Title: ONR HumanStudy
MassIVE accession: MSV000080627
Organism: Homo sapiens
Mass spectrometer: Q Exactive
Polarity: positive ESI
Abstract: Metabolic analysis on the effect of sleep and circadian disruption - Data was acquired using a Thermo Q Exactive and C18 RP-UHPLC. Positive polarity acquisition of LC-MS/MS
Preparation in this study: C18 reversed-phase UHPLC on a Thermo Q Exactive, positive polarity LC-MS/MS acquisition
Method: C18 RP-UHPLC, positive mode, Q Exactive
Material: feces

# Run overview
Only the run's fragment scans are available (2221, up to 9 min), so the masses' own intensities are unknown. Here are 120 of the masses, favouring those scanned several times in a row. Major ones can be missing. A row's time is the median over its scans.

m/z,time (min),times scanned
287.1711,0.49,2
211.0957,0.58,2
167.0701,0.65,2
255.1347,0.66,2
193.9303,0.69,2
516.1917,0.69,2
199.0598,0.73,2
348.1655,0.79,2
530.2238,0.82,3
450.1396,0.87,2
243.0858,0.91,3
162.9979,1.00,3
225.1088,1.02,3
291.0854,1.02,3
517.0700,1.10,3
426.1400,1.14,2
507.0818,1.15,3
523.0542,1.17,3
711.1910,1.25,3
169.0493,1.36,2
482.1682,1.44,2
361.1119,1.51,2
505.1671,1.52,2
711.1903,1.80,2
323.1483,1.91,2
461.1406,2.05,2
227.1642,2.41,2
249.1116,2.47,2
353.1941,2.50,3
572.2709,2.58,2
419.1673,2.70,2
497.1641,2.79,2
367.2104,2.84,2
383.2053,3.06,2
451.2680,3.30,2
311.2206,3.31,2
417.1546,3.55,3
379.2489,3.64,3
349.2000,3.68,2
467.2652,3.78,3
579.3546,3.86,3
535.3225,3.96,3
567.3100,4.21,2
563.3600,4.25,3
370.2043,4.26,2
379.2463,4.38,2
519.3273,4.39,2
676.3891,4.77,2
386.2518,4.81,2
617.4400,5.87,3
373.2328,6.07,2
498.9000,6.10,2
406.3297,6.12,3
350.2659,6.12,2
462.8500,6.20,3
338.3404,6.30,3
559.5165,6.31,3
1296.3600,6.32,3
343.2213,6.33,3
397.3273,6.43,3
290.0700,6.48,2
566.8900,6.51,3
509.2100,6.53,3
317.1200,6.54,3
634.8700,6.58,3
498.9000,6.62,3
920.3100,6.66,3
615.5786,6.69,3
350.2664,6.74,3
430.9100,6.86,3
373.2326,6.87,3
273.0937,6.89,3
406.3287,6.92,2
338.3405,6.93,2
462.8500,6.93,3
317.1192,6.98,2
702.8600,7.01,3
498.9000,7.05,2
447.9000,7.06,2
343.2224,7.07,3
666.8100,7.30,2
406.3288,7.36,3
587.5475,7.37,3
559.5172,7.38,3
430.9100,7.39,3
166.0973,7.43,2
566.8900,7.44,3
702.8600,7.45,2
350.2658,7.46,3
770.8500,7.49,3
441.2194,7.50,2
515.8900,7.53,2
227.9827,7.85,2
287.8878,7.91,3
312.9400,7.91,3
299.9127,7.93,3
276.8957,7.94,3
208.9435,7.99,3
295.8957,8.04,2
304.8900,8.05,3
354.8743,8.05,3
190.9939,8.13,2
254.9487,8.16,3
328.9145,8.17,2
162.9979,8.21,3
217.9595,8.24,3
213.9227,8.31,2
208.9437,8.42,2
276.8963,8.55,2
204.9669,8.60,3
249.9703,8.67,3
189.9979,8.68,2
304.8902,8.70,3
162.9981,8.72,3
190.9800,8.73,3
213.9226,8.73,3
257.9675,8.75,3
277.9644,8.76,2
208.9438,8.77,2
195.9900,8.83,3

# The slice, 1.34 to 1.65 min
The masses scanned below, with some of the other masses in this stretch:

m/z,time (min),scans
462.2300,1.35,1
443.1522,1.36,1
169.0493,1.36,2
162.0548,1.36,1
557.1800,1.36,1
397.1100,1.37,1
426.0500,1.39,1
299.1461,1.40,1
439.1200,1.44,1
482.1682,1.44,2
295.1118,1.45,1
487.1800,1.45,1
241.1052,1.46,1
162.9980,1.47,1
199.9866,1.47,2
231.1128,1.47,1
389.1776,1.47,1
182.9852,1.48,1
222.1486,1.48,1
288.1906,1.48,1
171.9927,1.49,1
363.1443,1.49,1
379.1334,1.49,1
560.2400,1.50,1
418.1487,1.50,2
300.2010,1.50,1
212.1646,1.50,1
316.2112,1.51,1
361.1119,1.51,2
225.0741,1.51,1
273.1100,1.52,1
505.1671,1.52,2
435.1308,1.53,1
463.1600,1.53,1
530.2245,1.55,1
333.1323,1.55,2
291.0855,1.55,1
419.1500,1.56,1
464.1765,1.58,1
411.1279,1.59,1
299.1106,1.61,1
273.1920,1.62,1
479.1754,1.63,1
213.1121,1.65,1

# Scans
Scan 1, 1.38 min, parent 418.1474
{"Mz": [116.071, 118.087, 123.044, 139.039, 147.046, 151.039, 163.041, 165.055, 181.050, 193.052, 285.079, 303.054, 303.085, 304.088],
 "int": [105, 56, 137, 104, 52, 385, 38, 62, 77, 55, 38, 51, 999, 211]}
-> Likely formula C21H23NO8 ([M+H]+, ion C21H24NO8+). Class: Flavonoids.
Candidates for C21H23NO8 [M+H]+, with the chance of each:
  O=C(O)C1CCCN1Cc1c(O)cc(O)c2c1OC(c1ccc(O)c(O)c1)C(O)C2 (in silico) (0.17)
  other (0.83)
Fragment ions:
  116.071 = C5H10NO2+
  118.087 = C5H12NO2+
  123.044 = C7H7O2+
  139.039 = C7H7O3+
  151.039 = C8H7O3+
  165.055 = C9H9O3+
  181.050 = C9H9O4+
  303.085 = C16H15O6+

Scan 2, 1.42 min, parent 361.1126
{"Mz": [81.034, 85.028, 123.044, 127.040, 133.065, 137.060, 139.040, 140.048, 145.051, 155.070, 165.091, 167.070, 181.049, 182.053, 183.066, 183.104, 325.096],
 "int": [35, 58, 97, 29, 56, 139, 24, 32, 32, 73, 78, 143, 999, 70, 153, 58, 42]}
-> Likely formula C15H20O10 ([M+H]+, ion C15H21O10+).
Candidates for C15H20O10 [M+H]+, with the chance of each:
  COc1cc(C(=O)OCC2OC(O)C(O)C(O)C2O)cc(OC)c1O (0.23)
  syringoylglucose, COc1cc(C(=O)C(=O)C(O)C(O)C(O)C(O)CO)cc(OC)c1O (0.04)
  COc1cc(C(=O)C2(O)OC(CO)C(O)C(O)C2O)cc(OC)c1O (0.03)
  other (0.70)
Fragment ions:
  85.028 = C4H5O2+
  123.044 = C7H7O2+
  133.065 = C9H9O+
  137.060 = C8H9O2+
  155.070 = C8H11O3+
  165.091 = C10H13O2+
  167.070 = C9H11O3+
  181.049 = C9H9O4+
  183.066 = C9H11O4+

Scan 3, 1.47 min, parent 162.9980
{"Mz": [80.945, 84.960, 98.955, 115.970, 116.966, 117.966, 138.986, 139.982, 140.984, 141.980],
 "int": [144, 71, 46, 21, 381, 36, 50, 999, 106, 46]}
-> Reads as inorganic or metal-containing ion.

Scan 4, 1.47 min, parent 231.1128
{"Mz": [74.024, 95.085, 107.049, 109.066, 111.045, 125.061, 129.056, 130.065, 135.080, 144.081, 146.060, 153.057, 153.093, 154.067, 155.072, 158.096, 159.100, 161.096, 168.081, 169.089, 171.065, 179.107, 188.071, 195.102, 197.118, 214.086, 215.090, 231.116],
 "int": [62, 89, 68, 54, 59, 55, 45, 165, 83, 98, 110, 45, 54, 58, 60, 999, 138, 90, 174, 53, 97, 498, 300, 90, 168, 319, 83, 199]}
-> [M+H]+ of C13H14N2O2, probably Tetrahydroharman-3-carboxylic acid, CC1NC(C(=O)O)Cc2c1[nH]c1ccccc21.
Candidates for C13H14N2O2 [M+H]+, with the chance of each:
  Tetrahydroharman-3-carboxylic acid, CC1NC(C(=O)O)Cc2c1[nH]c1ccccc21 (0.81)
  other (0.19)
Fragment ions:
  74.024 = C2H4NO2+
  95.085 = C7H11+
  107.049 = C7H7O+
  109.066 = C7H9O+
  111.045 = C6H7O2+
  125.061 = C7H9O2+
  130.065 = C9H8N+ indolylmethyl (quinolinium)
  135.080 = C9H11O+ (C4H4N2O lost)
  144.081 = C10H10N+ (C3H5NO2 lost)
  146.060 = C9H8NO+ (C4H7NO lost)
  158.096 = C11H12N+ (C2H3NO2 lost)
  161.096 = C11H13O+ (C2H2N2O lost)
  168.081 = C12H10N+ (CH5NO2 lost)
  188.071 = C11H10NO2+ (C2H5N lost)
  214.086 = C13H12NO2+ (NH3 lost)

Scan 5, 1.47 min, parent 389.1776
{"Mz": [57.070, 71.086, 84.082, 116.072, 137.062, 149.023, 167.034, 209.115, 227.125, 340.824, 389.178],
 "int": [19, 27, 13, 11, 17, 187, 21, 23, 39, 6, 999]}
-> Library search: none. No confident formula. Neutral losses: C6H10O5 to 227.125, C6H12O6 to 209.115. By mass alone: 116.072 C5H10NO2+, 84.082 C5H10N+, 71.086 C5H11+, 57.070 C4H9+.

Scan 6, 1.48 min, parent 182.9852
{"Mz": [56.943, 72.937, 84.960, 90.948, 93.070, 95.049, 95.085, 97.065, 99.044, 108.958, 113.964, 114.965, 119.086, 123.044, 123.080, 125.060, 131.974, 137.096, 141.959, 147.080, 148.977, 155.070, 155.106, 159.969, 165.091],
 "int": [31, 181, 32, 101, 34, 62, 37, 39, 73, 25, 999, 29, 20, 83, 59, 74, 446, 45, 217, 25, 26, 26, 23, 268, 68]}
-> Reads as inorganic or metal-containing ion.

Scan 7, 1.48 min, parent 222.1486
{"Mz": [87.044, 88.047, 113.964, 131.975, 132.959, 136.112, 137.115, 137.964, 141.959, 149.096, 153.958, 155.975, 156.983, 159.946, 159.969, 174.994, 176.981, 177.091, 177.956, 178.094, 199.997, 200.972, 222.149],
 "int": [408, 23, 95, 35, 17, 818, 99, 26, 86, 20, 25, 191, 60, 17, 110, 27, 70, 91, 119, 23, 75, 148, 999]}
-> Ion formula C13H20NO2+; adduct and structure open.
Fragment ions:
  87.044 = C4H7O2+
  136.112 = C9H14N+ (C4H6O2 lost)
  177.091 = C11H13O2+ (C2H7N lost)
  222.149 = C13H20NO2+ (precursor)

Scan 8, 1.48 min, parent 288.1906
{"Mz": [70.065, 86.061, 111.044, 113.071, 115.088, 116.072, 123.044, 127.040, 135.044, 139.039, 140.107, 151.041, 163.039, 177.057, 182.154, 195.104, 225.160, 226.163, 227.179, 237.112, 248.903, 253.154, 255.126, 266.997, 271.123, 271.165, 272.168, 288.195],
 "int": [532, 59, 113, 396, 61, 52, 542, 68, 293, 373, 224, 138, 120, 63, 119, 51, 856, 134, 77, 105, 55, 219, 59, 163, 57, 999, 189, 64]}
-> Likely formula C13H25N3O4 ([M+H]+, ion C13H26N3O4+). Class: Carboxylic acids and derivatives.
Candidates for C13H25N3O4 [M+H]+, with the chance of each:
  Citrulline-C7:0, CCCCCCC(=O)NC(CCCNC(N)=O)C(=O)O (in silico) (0.10)
  other (0.90)
Fragment ions:
  70.065 = C4H8N+
  86.061 = C4H8NO+
  111.044 = C6H7O2+
  113.071 = C5H9N2O+
  115.088 = C5H11N2O+
  116.072 = C5H10NO2+
  123.044 = C7H7O2+
  135.044 = C8H7O2+
  139.039 = C7H7O3+
  140.107 = C8H14NO+
  182.154 = C11H20NO+
  225.160 = C12H21N2O2+ (CH5NO2 lost)
  253.154 = C13H21N2O3+ (H2O + NH3 lost)
  271.165 = C13H23N2O4+ (NH3 lost)
  288.195 = C13H26N3O4+ (precursor)

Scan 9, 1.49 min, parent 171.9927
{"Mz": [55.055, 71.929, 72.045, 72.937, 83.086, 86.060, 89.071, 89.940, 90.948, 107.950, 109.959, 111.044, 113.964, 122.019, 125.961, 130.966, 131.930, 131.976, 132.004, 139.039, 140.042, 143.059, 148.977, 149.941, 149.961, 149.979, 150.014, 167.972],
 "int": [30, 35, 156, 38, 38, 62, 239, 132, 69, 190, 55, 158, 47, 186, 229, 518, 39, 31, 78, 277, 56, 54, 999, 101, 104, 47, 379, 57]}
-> Reads as inorganic or metal-containing ion. This scan alone may not settle the call.

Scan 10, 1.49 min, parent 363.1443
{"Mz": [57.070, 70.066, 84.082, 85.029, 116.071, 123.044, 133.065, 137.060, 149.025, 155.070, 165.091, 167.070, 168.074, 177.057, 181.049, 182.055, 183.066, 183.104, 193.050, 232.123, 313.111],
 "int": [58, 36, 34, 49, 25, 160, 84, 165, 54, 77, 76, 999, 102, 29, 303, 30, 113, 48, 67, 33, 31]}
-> Likely formula C19H22O7 ([M+H]+, ion C19H23O7+).
Fragment ions:
  57.070 = C4H9+
  85.029 = C4H5O2+
  123.044 = C7H7O2+
  133.065 = C9H9O+
  137.060 = C8H9O2+
  155.070 = C8H11O3+
  165.091 = C10H13O2+
  167.070 = C9H11O3+
  181.049 = C9H9O4+
  183.066 = C9H11O4+
  193.050 = C10H9O4+

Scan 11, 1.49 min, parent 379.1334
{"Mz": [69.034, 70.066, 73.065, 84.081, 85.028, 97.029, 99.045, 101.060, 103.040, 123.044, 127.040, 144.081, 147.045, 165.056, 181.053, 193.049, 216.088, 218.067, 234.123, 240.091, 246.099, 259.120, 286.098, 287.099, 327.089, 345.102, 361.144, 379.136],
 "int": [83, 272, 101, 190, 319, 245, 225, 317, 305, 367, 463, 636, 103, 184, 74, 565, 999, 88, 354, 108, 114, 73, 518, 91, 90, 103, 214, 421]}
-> Best ion formula, uncertain: C15H19N6O6+. This spectrum alone may not be enough to confirm it.
Candidates for C15H18N6O6 [M+H]+, with the chance of each:
  COC(=O)NC(C(=O)O)C(O)Cc1c(C)nc2n(C)c3nc[nH]c3c(=O)n12 (in silico) (0.10)
  other (0.90)
Fragment ions:
  69.034 = C4H5O+
  70.066 = C4H8N+
  73.065 = C4H9O+
  84.081 = C5H10N+
  85.028 = C4H5O2+
  97.029 = C5H5O2+
  99.045 = C5H7O2+
  101.060 = C5H9O2+
  103.040 = C4H7O3+
  123.044 = C7H7O2+
  144.081 = C10H10N+
  147.045 = C9H7O2+
  165.056 = C9H9O3+
  234.123 = C12H16N3O2+
  379.136 = C15H19N6O6+ (precursor)

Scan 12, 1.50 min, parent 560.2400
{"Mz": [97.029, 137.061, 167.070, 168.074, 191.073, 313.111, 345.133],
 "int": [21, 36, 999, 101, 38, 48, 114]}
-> Likely formula C25H34O13 ([M+NH4]+, ion C25H38NO13+).
Fragment ions:
  167.070 = C9H11O3+
  313.111 = C11H21O10+

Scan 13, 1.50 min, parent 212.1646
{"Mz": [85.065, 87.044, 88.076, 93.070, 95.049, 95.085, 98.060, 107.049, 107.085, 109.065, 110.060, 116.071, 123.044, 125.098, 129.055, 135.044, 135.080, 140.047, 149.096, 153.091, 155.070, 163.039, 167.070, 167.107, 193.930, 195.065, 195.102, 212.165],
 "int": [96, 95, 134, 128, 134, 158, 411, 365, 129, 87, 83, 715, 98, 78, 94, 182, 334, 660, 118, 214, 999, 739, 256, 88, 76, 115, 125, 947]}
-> Best ion formula, uncertain: C12H22NO2+. This scan alone may not settle the call.

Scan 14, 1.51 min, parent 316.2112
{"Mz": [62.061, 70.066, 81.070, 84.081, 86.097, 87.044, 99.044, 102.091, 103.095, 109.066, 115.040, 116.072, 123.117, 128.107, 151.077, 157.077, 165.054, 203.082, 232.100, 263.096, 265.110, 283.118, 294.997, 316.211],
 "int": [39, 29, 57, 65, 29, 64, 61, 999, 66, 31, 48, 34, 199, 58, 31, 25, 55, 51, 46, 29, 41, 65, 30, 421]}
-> Likely formula C16H29NO5 ([M+H]+, ion C16H30NO5+).
Candidates for C16H29NO5 [M+H]+, with the chance of each:
  COC(=O)CCC(=O)OCCN1C(C)(C)CC(O)CC1(C)C (0.11)
  CC1(C)CC(OC(=O)CCCC(=O)O)CC(C)(C)N1CCO (in silico) (0.03)
  COC(=O)CCC(=O)OC1CC(C)(C)N(CCO)C(C)(C)C1 (in silico) (0.03)
  other (0.83)
Fragment ions:
  81.070 = C6H9+
  84.081 = C5H10N+
  87.044 = C4H7O2+
  99.044 = C5H7O2+
  102.091 = C5H12NO+
  115.040 = C5H7O3+
  123.117 = C9H15+
  128.107 = C7H14NO+
  165.054 = C9H9O3+
  316.211 = C16H30NO5+ (precursor)

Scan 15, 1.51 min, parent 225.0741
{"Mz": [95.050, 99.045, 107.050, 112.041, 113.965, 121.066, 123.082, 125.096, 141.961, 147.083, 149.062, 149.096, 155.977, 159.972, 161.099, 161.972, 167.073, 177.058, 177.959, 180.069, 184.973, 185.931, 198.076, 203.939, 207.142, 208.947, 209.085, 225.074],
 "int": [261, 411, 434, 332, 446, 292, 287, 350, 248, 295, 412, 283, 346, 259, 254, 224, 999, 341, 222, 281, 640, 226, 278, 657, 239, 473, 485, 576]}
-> Best ion formula, uncertain: C11H13O5+. Another ion of the same compound would help confirm this. Much of the strong signal is not assigned to this ion.

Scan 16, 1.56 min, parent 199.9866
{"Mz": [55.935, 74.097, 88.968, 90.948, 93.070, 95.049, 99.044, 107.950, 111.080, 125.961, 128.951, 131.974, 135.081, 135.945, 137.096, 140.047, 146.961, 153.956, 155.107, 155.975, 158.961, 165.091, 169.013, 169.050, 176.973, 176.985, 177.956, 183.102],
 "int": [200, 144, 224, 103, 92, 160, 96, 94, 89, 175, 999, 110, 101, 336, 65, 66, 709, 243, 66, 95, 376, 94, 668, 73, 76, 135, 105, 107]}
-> Reads as metal adduct ion.

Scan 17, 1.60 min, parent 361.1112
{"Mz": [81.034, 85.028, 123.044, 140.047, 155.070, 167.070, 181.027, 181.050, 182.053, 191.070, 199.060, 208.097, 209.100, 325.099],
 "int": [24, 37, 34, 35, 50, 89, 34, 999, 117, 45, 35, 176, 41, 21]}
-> Best ion formula, uncertain: C15H21O10+. Another ion of the same compound would help confirm this.
Fragment ions:
  155.070 = C8H11O3+
  167.070 = C9H11O3+
  181.050 = C9H9O4+
  191.070 = C11H11O3+

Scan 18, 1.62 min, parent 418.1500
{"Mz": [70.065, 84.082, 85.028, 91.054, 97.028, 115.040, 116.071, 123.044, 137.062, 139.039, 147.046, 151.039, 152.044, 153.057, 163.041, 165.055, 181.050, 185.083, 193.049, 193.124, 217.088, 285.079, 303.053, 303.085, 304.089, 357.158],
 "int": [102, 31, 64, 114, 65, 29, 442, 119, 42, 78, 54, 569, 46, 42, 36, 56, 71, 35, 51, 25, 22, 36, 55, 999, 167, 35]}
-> Likely formula C21H23NO8 ([M+H]+, ion C21H24NO8+). Class: Flavonoids.
Candidates for C21H23NO8 [M+H]+, with the chance of each:
  O=C(O)C1CCCN1Cc1c(O)cc(O)c2c1OC(c1ccc(O)c(O)c1)C(O)C2 (in silico) (0.17)
  other (0.83)
Fragment ions:
  70.065 = C4H8N+
  85.028 = C4H5O2+
  91.054 = C7H7+
  97.028 = C5H5O2+
  116.071 = C5H10NO2+
  123.044 = C7H7O2+
  139.039 = C7H7O3+
  151.039 = C8H7O3+
  165.055 = C9H9O3+
  181.050 = C9H9O4+
  193.049 = C10H9O4+
  303.085 = C16H15O6+

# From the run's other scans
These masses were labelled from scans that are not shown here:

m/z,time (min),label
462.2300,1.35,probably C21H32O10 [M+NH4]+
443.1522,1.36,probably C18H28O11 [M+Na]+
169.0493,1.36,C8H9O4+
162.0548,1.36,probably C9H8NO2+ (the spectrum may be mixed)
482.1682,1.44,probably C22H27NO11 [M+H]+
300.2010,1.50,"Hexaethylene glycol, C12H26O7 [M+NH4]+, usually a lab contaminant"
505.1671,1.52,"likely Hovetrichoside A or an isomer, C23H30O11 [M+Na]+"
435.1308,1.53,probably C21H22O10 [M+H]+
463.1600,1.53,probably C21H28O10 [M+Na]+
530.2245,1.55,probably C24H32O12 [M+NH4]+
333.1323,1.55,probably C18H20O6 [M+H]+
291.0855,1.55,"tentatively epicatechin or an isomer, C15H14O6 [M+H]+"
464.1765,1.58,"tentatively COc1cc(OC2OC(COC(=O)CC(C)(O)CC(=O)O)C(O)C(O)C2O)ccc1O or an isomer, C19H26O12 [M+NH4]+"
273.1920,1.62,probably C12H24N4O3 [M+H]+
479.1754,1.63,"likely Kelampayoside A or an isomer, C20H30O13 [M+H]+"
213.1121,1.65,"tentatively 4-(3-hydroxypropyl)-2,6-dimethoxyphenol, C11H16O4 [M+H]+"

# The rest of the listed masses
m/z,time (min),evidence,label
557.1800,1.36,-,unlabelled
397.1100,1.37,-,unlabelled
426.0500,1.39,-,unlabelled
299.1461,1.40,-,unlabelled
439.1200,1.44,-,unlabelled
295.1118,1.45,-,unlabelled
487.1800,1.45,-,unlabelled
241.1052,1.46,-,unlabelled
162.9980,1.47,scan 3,probably an inorganic or metal-containing ion
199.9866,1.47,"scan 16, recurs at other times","probably a metal adduct ion (perhaps background, or a peak's tail)"
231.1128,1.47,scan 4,"likely Tetrahydroharman-3-carboxylic acid, C13H14N2O2 [M+H]+"
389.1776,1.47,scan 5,unlabelled
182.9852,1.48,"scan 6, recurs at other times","probably an inorganic or metal-containing ion (perhaps background, or a peak's tail)"
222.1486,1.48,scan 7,C13H20NO2+
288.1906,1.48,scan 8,probably C13H25N3O4 [M+H]+
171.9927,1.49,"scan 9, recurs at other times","probably an inorganic or metal-containing ion (perhaps background, or a peak's tail)"
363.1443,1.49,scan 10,probably C19H22O7 [M+H]+
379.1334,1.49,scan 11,tentatively C15H19N6O6+
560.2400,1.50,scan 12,probably C25H34O13 [M+NH4]+
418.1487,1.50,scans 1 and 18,probably C21H23NO8 [M+H]+
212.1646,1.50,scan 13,tentatively C12H22NO2+
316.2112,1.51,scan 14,probably C16H29NO5 [M+H]+
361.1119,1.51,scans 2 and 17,probably C15H20O10 [M+H]+
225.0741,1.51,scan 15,tentatively C11H13O5+ (the spectrum may be mixed)
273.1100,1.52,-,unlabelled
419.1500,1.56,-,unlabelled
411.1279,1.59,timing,probably [M+H-2H2O]+ of the molecule that gives 464.1765 (C19H26O12)
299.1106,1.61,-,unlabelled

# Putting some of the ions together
- At 1.58 min, 2 masses probably come from one molecule, tentatively COc1cc(OC2OC(COC(=O)CC(C)(O)CC(=O)O)C(O)C(O)C2O)ccc1O or an isomer (C19H26O12): 464.1765 [M+NH4]+ and 411.1279 [M+H-2H2O]+.